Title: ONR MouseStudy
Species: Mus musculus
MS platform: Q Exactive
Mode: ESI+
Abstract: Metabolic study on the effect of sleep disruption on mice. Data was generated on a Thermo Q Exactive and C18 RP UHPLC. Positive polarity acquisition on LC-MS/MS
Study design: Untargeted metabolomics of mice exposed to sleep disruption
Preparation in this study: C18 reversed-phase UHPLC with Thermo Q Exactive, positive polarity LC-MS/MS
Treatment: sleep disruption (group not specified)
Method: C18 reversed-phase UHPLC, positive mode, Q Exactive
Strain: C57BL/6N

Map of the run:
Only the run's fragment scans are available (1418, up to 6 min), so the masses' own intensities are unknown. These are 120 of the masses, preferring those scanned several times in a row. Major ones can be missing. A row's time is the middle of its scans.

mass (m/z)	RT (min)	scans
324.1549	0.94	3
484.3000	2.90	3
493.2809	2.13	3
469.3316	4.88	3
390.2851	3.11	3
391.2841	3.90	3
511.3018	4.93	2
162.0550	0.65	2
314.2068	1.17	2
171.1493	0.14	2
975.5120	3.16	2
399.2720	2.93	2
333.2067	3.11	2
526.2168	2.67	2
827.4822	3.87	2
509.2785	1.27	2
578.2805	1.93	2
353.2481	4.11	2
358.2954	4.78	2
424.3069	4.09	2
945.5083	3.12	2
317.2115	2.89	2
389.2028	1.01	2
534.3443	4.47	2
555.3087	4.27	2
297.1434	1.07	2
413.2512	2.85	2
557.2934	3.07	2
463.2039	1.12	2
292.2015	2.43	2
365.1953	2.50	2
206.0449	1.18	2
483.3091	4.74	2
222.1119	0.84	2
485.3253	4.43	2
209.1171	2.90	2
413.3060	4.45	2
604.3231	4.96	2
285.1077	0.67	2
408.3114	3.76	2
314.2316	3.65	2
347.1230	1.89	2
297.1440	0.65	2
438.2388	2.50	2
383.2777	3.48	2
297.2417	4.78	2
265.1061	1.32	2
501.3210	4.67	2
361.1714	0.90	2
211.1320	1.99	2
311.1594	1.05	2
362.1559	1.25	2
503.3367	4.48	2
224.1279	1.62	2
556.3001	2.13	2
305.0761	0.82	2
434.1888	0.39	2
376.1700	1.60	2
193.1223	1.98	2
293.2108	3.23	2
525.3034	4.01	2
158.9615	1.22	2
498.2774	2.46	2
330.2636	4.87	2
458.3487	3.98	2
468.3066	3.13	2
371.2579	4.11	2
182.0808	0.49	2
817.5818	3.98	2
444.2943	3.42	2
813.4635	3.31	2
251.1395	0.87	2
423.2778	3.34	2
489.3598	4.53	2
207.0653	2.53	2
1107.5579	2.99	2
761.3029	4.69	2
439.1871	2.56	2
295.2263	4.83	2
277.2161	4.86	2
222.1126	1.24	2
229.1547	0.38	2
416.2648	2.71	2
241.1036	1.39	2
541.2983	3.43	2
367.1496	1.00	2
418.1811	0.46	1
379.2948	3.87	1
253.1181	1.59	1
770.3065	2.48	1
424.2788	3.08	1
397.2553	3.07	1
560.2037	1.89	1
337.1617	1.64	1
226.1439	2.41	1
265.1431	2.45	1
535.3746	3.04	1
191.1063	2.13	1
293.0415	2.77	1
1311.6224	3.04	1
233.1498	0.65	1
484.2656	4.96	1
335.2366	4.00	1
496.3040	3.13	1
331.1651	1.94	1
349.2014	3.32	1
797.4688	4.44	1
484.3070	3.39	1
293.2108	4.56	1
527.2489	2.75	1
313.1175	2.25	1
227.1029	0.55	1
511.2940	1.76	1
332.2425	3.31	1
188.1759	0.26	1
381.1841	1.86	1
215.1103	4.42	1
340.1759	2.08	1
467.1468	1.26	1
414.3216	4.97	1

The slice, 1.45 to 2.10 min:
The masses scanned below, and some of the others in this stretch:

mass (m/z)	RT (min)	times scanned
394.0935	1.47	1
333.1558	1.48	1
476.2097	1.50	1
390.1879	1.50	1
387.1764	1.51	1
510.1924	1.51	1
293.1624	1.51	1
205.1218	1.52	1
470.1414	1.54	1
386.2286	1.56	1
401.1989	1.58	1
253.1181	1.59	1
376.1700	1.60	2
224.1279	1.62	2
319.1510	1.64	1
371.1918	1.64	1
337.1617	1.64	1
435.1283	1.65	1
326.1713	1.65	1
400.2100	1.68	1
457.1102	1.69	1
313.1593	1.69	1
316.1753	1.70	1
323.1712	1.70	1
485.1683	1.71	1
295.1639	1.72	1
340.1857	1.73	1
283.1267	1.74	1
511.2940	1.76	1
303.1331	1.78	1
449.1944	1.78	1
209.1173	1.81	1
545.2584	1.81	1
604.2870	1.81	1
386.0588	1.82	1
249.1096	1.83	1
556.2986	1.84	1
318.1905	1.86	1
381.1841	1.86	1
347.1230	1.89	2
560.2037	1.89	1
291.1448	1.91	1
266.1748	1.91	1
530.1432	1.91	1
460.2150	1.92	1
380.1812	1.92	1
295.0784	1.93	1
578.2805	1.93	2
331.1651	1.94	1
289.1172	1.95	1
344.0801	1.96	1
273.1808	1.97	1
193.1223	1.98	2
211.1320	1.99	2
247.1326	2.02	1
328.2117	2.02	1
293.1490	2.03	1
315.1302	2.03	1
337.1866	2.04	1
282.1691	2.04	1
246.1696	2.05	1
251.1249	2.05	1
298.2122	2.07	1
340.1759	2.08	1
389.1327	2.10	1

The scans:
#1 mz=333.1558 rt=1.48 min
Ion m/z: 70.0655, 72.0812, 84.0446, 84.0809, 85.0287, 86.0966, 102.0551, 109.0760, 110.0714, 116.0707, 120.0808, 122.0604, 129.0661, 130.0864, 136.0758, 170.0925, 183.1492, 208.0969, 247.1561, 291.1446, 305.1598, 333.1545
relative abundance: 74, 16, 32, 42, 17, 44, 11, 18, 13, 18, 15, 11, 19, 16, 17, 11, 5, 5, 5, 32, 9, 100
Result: Losses from the precursor: C2H2O to 291.1446. Fragments with one fitting formula: 122.0604 C7H8NO+, 120.0808 C8H10N+, 116.0707 C5H10NO2+, 109.0760 C6H9N2+, 102.0551 C4H8NO2+, 86.0966 C5H12N+, 85.0287 C4H5O2+, 84.0809 C5H10N+, 84.0446 C4H6NO+, 72.0812 C4H10N+, 70.0655 C4H8N+. Ranked ion formulas (unconfirmed): C16H21N4O4+ 0.45. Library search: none.

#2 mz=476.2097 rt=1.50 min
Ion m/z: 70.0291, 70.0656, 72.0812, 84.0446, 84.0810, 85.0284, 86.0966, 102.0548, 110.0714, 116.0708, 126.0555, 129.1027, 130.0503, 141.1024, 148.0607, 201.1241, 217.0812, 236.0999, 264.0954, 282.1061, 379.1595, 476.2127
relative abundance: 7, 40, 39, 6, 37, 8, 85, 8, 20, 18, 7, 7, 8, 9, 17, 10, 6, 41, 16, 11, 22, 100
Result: Likely formula C20H31N5O7 ([M+Na]+, ion C20H31N5NaO7+). Estimated probability 0.88.
Annotated peaks:
  70.0291 = C3H4NO+
  70.0656 = C4H8N+
  72.0812 = C4H10N+
  84.0446 = C4H6NO+
  84.0810 = C5H10N+
  85.0284 = C4H5O2+
  86.0966 = C5H12N+
  102.0548 = C4H8NO2+
  110.0714 = C5H8N3+
  116.0708 = C5H10NO2+
  126.0555 = C6H8NO2+
  129.1027 = C6H13N2O+
  130.0503 = C5H8NO3+
  141.1024 = C7H13N2O+
  148.0607 = C5H10NO4+
  217.0812 = C8H13N2O5+
  476.2127 = precursor

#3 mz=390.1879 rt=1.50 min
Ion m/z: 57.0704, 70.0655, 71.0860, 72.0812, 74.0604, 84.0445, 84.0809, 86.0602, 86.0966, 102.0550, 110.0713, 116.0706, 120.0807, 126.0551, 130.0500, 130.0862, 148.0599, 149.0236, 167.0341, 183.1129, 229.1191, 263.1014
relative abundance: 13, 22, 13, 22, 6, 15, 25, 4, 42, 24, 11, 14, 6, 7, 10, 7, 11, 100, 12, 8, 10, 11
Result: Tentatively Leu-Glu-Glu, CC(C)CC(N)C(=O)NC(CCC(=O)O)C(=O)NC(CCC(=O)O)C(=O)O or a related isomer (C16H27N3O8, [M+H]+). Estimated probability 0.51.
Annotated peaks:
  57.0704 = C4H9+
  70.0655 = C4H8N+
  71.0860 = C5H11+
  72.0812 = C4H10N+
  74.0604 = C3H8NO+
  84.0445 = C4H6NO+
  84.0809 = C5H10N+
  86.0966 = C5H12N+
  102.0550 = C4H8NO2+
  110.0713 = C5H8N3+
  116.0706 = C5H10NO2+
  120.0807 = C8H10N+
  126.0551 = C6H8NO2+
  130.0500 = C5H8NO3+
  130.0862 = C6H12NO2+
  148.0599 = C5H10NO4+
  149.0236 = C8H5O3+
  167.0341 = C8H7O4+
  183.1129 = C9H15N2O2+
  229.1191 = C10H17N2O4+
  263.1014 = C13H15N2O4+
Structure candidates for C16H27N3O8 [M+H]+, most likely first:
  Leu-Glu-Glu, CC(C)CC(N)C(=O)NC(CCC(=O)O)C(=O)NC(CCC(=O)O)C(=O)O 10%
  Glu-Leu-Glu, CC(C)CC(NC(=O)C(N)CCC(=O)O)C(=O)NC(CCC(=O)O)C(=O)O 3%
  Ile-Glu-Glu, CCC(C)C(N)C(=O)NC(CCC(=O)O)C(=O)NC(CCC(=O)O)C(=O)O 3%
  not listed 84%

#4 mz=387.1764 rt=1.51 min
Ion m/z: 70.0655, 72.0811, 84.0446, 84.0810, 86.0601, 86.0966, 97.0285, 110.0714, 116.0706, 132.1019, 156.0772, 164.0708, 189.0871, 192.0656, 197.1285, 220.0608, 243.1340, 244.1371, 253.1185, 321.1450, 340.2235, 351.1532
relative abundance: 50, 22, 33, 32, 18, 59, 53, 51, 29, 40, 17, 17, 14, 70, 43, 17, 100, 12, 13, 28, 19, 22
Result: Fragments with one fitting formula: 116.0706 C5H10NO2+, 86.0966 C5H12N+, 86.0601 C4H8NO+, 84.0810 C5H10N+, 84.0446 C4H6NO+, 72.0811 C4H10N+, 70.0655 C4H8N+. Formula: undetermined. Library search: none.

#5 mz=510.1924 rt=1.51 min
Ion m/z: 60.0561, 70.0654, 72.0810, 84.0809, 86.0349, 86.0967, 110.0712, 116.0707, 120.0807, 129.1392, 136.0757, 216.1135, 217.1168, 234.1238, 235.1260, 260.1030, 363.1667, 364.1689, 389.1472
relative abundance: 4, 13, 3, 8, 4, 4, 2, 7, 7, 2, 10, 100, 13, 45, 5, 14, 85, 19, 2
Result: Fragments with one fitting formula: 120.0807 C8H10N+, 116.0707 C5H10NO2+, 84.0809 C5H10N+, 70.0654 C4H8N+. Formula: undetermined. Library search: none.

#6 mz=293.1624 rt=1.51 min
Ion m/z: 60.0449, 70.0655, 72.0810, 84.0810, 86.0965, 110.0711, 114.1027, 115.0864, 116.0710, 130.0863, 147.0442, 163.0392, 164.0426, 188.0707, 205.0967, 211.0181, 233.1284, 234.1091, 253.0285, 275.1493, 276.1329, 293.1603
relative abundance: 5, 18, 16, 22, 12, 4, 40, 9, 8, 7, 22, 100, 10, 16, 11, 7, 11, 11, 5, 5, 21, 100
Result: Fragments with one fitting formula: 116.0710 C5H10NO2+, 115.0864 C5H11N2O+, 86.0965 C5H12N+, 84.0810 C5H10N+, 72.0810 C4H10N+, 70.0655 C4H8N+, 60.0449 C2H6NO+. Formula: undetermined. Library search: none. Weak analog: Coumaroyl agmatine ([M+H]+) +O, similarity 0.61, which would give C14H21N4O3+.

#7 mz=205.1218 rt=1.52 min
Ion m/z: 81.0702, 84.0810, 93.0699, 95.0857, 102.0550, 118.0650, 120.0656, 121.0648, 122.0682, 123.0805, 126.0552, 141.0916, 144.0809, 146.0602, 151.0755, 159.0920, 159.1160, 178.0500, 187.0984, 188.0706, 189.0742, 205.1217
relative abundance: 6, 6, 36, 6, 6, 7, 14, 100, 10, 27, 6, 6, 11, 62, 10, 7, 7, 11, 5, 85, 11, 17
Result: Tentative composition C13H17O2+. This spectrum alone may not be enough to confirm it. Some main peaks are unassigned, so the spectrum may be mixed.

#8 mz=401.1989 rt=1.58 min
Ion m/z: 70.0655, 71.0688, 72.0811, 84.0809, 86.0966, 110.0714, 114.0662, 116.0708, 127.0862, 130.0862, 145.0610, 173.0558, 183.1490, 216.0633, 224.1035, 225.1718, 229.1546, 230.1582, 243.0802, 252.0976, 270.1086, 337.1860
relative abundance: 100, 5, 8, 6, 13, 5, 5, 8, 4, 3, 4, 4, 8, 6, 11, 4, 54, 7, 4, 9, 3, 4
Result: Fragments with one fitting formula: 116.0708 C5H10NO2+, 86.0966 C5H12N+, 84.0809 C5H10N+, 72.0811 C4H10N+, 70.0655 C4H8N+. Formula: undetermined. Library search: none.

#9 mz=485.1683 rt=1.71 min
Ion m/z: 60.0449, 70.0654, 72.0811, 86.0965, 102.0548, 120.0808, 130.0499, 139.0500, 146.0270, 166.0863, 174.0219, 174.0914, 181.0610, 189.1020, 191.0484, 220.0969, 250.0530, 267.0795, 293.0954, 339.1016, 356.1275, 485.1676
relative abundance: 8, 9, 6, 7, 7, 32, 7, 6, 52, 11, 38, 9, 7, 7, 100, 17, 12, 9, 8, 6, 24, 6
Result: Losses from the precursor: C5H7NO3 to 356.1275. Fragments with one fitting formula: 139.0500 C6H7N2O2+, 130.0499 C5H8NO3+, 120.0808 C8H10N+, 102.0548 C4H8NO2+, 86.0965 C5H12N+, 72.0811 C4H10N+, 70.0654 C4H8N+, 60.0449 C2H6NO+. Formula: undetermined. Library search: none.

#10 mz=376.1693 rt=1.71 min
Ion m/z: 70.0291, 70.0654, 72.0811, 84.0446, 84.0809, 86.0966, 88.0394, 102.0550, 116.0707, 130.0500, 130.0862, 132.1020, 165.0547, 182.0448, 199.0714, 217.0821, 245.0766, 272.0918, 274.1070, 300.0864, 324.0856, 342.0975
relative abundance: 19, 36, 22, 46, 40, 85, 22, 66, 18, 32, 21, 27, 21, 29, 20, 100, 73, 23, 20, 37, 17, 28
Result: Likely formula C15H25N3O8 ([M+H]+, ion C15H26N3O8+). Estimated probability 0.95.
Annotated peaks:
  70.0291 = C3H4NO+
  70.0654 = C4H8N+
  72.0811 = C4H10N+
  84.0446 = C4H6NO+
  84.0809 = C5H10N+
  86.0966 = C5H12N+
  88.0394 = C3H6NO2+
  102.0550 = C4H8NO2+
  116.0707 = C5H10NO2+
  130.0500 = C5H8NO3+
  130.0862 = C6H12NO2+
  132.1020 = C6H14NO2+
  165.0547 = C9H9O3+
  182.0448 = C8H8NO4+
  199.0714 = C8H11N2O4+
  217.0821 = C8H13N2O5+
  245.0766 = C9H13N2O6+
Structure candidates for C15H25N3O8 [M+H]+, most likely first:
  Asp-Glu-Ile, CCC(C)C(NC(=O)C(CCC(=O)O)NC(=O)C(N)CC(=O)O)C(=O)O 9%
  Asp-Glu-Leu, CC(C)CC(NC(=O)C(CCC(=O)O)NC(=O)C(N)CC(=O)O)C(=O)O 8%
  not listed 83%

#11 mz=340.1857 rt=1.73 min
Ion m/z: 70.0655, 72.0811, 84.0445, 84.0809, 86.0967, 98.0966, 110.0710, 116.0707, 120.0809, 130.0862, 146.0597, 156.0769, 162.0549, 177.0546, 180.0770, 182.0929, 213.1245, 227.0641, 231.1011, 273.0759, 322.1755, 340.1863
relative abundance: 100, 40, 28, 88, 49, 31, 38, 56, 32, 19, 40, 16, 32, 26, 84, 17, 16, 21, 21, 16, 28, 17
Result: Likely formula C16H25N3O5 ([M+H]+, ion C16H26N3O5+). This scan alone may not settle the call. Estimated probability 0.70.
Annotated peaks:
  70.0655 = C4H8N+
  72.0811 = C4H10N+
  84.0445 = C4H6NO+
  84.0809 = C5H10N+
  86.0967 = C5H12N+
  98.0966 = C6H12N+
  110.0710 = C5H8N3+
  116.0707 = C5H10NO2+
  120.0809 = C8H10N+
  130.0862 = C6H12NO2+
  146.0597 = C9H8NO+
  156.0769 = C6H10N3O2+
  162.0549 = C9H8NO2+
  177.0546 = C10H9O3+
  180.0770 = C8H10N3O2+
  182.0929 = C8H12N3O2+
  213.1245 = C10H17N2O3+
  231.1011 = C14H15O3+
  322.1755 = C16H24N3O4+ (H2O lost)
  340.1863 = precursor

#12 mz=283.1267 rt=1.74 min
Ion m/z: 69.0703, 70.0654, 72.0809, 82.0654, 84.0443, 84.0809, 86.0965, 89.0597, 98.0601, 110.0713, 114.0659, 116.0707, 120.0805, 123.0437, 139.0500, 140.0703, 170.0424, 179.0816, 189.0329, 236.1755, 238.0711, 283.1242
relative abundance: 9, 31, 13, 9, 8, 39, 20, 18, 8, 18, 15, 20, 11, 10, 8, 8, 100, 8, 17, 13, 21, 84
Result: Fragments with one fitting formula: 120.0805 C8H10N+, 116.0707 C5H10NO2+, 114.0659 C4H8N3O+, 89.0597 C4H9O2+, 86.0965 C5H12N+, 84.0809 C5H10N+, 84.0443 C4H6NO+, 82.0654 C5H8N+, 72.0809 C4H10N+, 70.0654 C4H8N+, 69.0703 C5H9+. Formula: undetermined. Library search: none.

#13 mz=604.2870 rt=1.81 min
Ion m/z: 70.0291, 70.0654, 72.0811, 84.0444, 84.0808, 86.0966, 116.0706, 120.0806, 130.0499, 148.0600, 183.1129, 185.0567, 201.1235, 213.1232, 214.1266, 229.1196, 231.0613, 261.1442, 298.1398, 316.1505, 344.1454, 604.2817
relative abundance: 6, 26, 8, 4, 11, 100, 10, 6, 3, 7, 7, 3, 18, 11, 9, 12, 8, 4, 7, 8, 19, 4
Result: Fragments with one fitting formula: 120.0806 C8H10N+, 116.0706 C5H10NO2+, 86.0966 C5H12N+, 84.0808 C5H10N+, 72.0811 C4H10N+, 70.0654 C4H8N+, 70.0291 C3H4NO+. Formula: undetermined. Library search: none.

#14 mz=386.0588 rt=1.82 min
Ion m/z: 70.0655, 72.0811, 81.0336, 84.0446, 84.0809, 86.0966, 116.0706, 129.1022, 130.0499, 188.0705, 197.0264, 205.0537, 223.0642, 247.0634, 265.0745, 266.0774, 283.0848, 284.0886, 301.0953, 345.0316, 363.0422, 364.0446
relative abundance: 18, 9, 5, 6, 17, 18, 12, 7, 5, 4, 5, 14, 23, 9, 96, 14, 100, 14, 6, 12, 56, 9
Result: Fragments with one fitting formula: 116.0706 C5H10NO2+, 86.0966 C5H12N+, 84.0809 C5H10N+, 84.0446 C4H6NO+, 72.0811 C4H10N+, 70.0655 C4H8N+. Formula: undetermined. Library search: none.

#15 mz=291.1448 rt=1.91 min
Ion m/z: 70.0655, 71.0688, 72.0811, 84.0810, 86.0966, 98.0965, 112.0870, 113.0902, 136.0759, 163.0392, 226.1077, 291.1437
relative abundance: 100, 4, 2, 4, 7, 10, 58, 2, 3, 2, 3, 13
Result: Fragments with one fitting formula: 98.0965 C6H12N+, 86.0966 C5H12N+, 70.0655 C4H8N+. Ranked ion formulas (unconfirmed): C14H19N4O3+ 0.29. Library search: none.

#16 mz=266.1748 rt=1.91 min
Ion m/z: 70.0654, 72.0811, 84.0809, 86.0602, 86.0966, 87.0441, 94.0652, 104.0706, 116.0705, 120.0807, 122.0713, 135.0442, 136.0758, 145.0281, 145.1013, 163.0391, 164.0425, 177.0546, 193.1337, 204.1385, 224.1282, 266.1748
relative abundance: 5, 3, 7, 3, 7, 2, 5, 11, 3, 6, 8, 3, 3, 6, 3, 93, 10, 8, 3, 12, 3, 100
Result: Tentative composition C15H24NO3+.

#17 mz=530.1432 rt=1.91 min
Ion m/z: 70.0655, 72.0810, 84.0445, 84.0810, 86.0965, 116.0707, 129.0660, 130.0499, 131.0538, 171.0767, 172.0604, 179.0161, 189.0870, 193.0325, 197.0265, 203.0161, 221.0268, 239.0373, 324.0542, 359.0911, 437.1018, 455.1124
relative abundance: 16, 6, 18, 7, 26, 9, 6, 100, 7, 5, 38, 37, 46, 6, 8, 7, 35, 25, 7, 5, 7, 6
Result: Fragments with one fitting formula: 130.0499 C5H8NO3+, 129.0660 C5H9N2O2+, 116.0707 C5H10NO2+, 86.0965 C5H12N+, 84.0810 C5H10N+, 84.0445 C4H6NO+, 72.0810 C4H10N+, 70.0655 C4H8N+. Ranked ion formulas (unconfirmed): C21H28N3O11S+ 0.25. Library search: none.

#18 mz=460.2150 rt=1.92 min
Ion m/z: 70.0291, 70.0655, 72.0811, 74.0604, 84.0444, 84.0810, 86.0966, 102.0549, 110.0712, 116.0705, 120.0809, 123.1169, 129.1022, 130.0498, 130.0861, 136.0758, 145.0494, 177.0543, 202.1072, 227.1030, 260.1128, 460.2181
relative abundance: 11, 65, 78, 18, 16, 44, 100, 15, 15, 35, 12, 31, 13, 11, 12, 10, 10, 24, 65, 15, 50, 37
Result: Fragments with one fitting formula: 130.0498 C5H8NO3+, 123.1169 C9H15+, 120.0809 C8H10N+, 116.0705 C5H10NO2+, 110.0712 C5H8N3+, 102.0549 C4H8NO2+, 86.0966 C5H12N+, 84.0810 C5H10N+, 84.0444 C4H6NO+, 74.0604 C3H8NO+, 72.0811 C4H10N+, 70.0655 C4H8N+, 70.0291 C3H4NO+. Formula: undetermined. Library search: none.

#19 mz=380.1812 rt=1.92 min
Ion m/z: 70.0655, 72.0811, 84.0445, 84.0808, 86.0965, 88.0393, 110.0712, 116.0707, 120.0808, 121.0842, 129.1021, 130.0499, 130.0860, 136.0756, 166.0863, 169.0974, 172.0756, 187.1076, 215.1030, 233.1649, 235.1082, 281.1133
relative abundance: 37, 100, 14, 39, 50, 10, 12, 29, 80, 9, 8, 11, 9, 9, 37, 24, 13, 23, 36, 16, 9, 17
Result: Tentatively Val-Asp-Phe, CC(C)C(N)C(=O)NC(CC(=O)O)C(=O)NC(Cc1ccccc1)C(=O)O or a related isomer (C18H25N3O6, [M+H]+). Estimated probability 0.56.
Annotated peaks:
  70.0655 = C4H8N+
  72.0811 = C4H10N+
  84.0445 = C4H6NO+
  84.0808 = C5H10N+
  86.0965 = C5H12N+
  88.0393 = C3H6NO2+
  110.0712 = C5H8N3+
  116.0707 = C5H10NO2+
  120.0808 = C8H10N+
  129.1021 = C6H13N2O+
  130.0499 = C5H8NO3+
  130.0860 = C6H12NO2+
  136.0756 = C8H10NO+
  166.0863 = C9H12NO2+
  169.0974 = C8H13N2O2+
  172.0756 = C11H10NO+
  187.1076 = C8H15N2O3+
  215.1030 = C9H15N2O4+
  233.1649 = C14H21N2O+
  235.1082 = C12H15N2O3+
  281.1133 = C13H17N2O5+ (C5H9NO lost)

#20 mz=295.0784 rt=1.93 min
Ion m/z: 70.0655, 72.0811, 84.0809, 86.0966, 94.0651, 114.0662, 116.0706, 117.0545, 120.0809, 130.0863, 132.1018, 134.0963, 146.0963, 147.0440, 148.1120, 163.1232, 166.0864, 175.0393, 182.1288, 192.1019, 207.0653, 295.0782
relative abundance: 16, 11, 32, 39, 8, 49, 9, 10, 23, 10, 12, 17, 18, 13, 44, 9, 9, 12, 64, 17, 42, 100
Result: Likely formula C10H18N2O4S2 ([M+H]+, ion C10H19N2O4S2+). This scan alone may not settle the call. Estimated probability 0.71.
Annotated peaks:
  70.0655 = C4H8N+
  72.0811 = C4H10N+
  84.0809 = C5H10N+
  86.0966 = C5H12N+
  94.0651 = C6H8N+
  117.0545 = C5H9O3+
  120.0809 = C8H10N+
  130.0863 = C6H12NO2+
  132.1018 = C6H14NO2+
  134.0963 = C9H12N+
  146.0963 = C10H12N+
  147.0440 = C9H7O2+
  148.1120 = C10H14N+
  166.0864 = C9H12NO2+
  295.0782 = precursor
Structure candidates for C10H18N2O4S2 [M+H]+, most likely first:
  CCC(C)C1=NC(C(=O)NCCS(=O)(=O)O)CS1 30%
  not listed 70%

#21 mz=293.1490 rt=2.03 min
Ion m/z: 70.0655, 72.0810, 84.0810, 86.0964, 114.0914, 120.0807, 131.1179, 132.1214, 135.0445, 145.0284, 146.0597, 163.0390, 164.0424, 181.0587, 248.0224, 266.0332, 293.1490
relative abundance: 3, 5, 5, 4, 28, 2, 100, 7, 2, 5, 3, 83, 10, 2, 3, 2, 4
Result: Likely formula C15H20N2O4 ([M+H]+, ion C15H21N2O4+). Estimated probability 0.97.
Annotated peaks:
  72.0810 = C4H10N+
  84.0810 = C5H10N+
  114.0914 = C6H12NO+
  131.1179 = C6H15N2O+
  145.0284 = C9H5O2+
  163.0390 = C9H7O3+
  293.1490 = precursor
Structure candidates for C15H20N2O4 [M+H]+, most likely first:
  N-(4-acetamidobutyl)-3-(3,4-dihydroxyphenyl)prop-2-enamide, CC(=O)NCCCCNC(=O)C=Cc1ccc(O)c(O)c1 (in silico) 18%
  not listed 82%

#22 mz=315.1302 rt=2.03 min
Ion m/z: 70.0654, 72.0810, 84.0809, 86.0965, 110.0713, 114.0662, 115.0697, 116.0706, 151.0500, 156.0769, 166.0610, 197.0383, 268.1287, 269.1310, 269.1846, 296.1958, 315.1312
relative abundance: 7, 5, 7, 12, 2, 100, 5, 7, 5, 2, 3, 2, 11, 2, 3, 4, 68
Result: Elutes with scan 21, and the two masses fit one molecule, C15H20N2O4, as [M+H]+ there and [M+Na]+ here. So this ion is probably C15H20N2NaO4+.

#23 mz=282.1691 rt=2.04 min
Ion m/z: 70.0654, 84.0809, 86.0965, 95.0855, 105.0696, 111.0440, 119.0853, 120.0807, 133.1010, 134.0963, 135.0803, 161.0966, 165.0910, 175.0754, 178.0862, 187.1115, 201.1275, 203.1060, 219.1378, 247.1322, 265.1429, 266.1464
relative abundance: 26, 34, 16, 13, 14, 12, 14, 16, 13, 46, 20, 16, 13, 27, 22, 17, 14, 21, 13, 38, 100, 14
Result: Ion formula C15H24NO4+; adduct and structure open. Estimated probability 0.99.
Annotated peaks:
  95.0855 = C7H11+
  105.0696 = C8H9+
  111.0440 = C6H7O2+
  119.0853 = C9H11+
  133.1010 = C10H13+
  135.0803 = C9H11O+
  161.0966 = C11H13O+
  165.0910 = C10H13O2+
  178.0862 = C10H12NO2+
  187.1115 = C13H15O+
  201.1275 = C14H17O+
  203.1060 = C13H15O2+
  219.1378 = C14H19O2+ (CH5NO2 lost)
  247.1322 = C15H19O3+ (H2O + NH3 lost)
  265.1429 = C15H21O4+ (NH3 lost)

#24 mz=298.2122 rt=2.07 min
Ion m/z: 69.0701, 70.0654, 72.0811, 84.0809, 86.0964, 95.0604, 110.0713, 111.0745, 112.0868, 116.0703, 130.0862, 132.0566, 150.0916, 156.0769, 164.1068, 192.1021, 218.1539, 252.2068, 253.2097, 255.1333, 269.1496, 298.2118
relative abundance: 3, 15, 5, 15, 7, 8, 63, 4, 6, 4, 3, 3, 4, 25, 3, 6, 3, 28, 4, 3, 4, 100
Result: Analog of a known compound (CCCCCCCCC(=O)NC(Cc1c[nH]cn1)C(=O)O); mass difference +2.0157, +H2. 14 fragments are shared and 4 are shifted. Formula C15H27N3O3, [M+H]+. The link is tentative.
Annotated peaks:
  70.0654 = C4H8N+
  72.0811 = C4H10N+
  84.0809 = C5H10N+
  86.0964 = C5H12N+
  95.0604 = C5H7N2+
  110.0713 = C5H8N3+
  112.0868 = C5H10N3+
  116.0703 = C5H10NO2+
  156.0769 = C6H10N3O2+
  252.2068 = C14H26N3O+ (CH2O2 lost)
  298.2118 = precursor

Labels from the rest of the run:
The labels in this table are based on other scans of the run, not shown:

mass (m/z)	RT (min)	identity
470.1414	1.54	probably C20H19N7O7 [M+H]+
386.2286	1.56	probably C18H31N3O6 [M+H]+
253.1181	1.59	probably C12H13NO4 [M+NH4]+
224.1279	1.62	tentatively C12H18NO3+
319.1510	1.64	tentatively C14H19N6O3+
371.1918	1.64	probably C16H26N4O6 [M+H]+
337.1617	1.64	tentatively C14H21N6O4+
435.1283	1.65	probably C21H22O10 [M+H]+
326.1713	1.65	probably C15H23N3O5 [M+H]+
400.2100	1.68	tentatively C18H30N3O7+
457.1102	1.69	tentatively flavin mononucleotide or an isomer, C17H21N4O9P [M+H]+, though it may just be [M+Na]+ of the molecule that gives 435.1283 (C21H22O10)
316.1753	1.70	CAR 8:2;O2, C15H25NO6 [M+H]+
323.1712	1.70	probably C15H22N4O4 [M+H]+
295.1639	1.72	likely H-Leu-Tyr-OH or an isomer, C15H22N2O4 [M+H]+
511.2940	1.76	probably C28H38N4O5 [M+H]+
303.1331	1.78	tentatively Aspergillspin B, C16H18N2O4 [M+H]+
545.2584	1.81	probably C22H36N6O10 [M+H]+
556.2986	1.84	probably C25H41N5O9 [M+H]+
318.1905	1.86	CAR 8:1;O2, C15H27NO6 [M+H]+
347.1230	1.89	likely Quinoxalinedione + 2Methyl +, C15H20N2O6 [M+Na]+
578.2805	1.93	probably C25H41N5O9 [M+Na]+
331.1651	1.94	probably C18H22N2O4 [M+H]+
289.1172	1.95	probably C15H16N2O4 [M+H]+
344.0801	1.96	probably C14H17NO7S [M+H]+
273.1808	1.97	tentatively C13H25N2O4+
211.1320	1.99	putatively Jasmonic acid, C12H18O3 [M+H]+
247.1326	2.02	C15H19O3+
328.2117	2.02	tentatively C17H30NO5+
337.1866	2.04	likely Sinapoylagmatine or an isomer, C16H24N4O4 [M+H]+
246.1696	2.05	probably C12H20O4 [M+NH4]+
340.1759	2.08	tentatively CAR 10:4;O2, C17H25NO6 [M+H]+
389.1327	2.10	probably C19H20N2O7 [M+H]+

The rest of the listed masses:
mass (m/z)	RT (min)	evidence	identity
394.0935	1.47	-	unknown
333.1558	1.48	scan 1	unknown
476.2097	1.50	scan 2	probably C20H31N5O7 [M+Na]+
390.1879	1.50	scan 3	tentatively Leu-Glu-Glu or an isomer, C16H27N3O8 [M+H]+
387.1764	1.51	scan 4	unknown
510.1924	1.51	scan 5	unknown
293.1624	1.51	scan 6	unknown
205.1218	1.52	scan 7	tentatively C13H17O2+ (the spectrum may be mixed)
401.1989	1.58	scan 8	unknown
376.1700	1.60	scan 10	probably C15H25N3O8 [M+H]+
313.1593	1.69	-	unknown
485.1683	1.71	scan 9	unknown
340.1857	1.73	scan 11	probably C16H25N3O5 [M+H]+
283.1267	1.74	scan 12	unknown
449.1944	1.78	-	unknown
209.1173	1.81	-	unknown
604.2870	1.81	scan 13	unknown
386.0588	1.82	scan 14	unknown
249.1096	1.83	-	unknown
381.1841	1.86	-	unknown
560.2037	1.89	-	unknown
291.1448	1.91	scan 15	unknown
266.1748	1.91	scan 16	tentatively C15H24NO3+
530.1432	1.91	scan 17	unknown
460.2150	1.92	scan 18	unknown
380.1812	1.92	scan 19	tentatively Val-Asp-Phe or an isomer, C18H25N3O6 [M+H]+
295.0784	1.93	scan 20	probably C10H18N2O4S2 [M+H]+
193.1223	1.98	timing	probably [M+H-H2O]+ of the molecule that gives 211.1320 (putatively Jasmonic acid)
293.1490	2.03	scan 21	probably C15H20N2O4 [M+H]+
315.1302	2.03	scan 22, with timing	probably [M+Na]+ of the molecule that gives 293.1490 (C15H20N2O4)
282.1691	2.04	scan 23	C15H24NO4+
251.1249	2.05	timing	probably [M+Na]+ of the molecule that gives 246.1696 (C12H20O4)
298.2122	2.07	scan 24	probably C15H27N3O3 [M+H]+

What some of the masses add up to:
- At 1.99 min, 2 masses probably come from one molecule, putatively Jasmonic acid (C12H18O3): 211.1320 [M+H]+ and 193.1223 [M+H-H2O]+.
- At 2.03 min, 2 masses probably come from one molecule, C15H20N2O4: 293.1490 [M+H]+ and 315.1302 [M+Na]+.
- At 2.05 min, 2 masses probably come from one molecule, C12H20O4: 246.1696 [M+NH4]+ and 251.1249 [M+Na]+.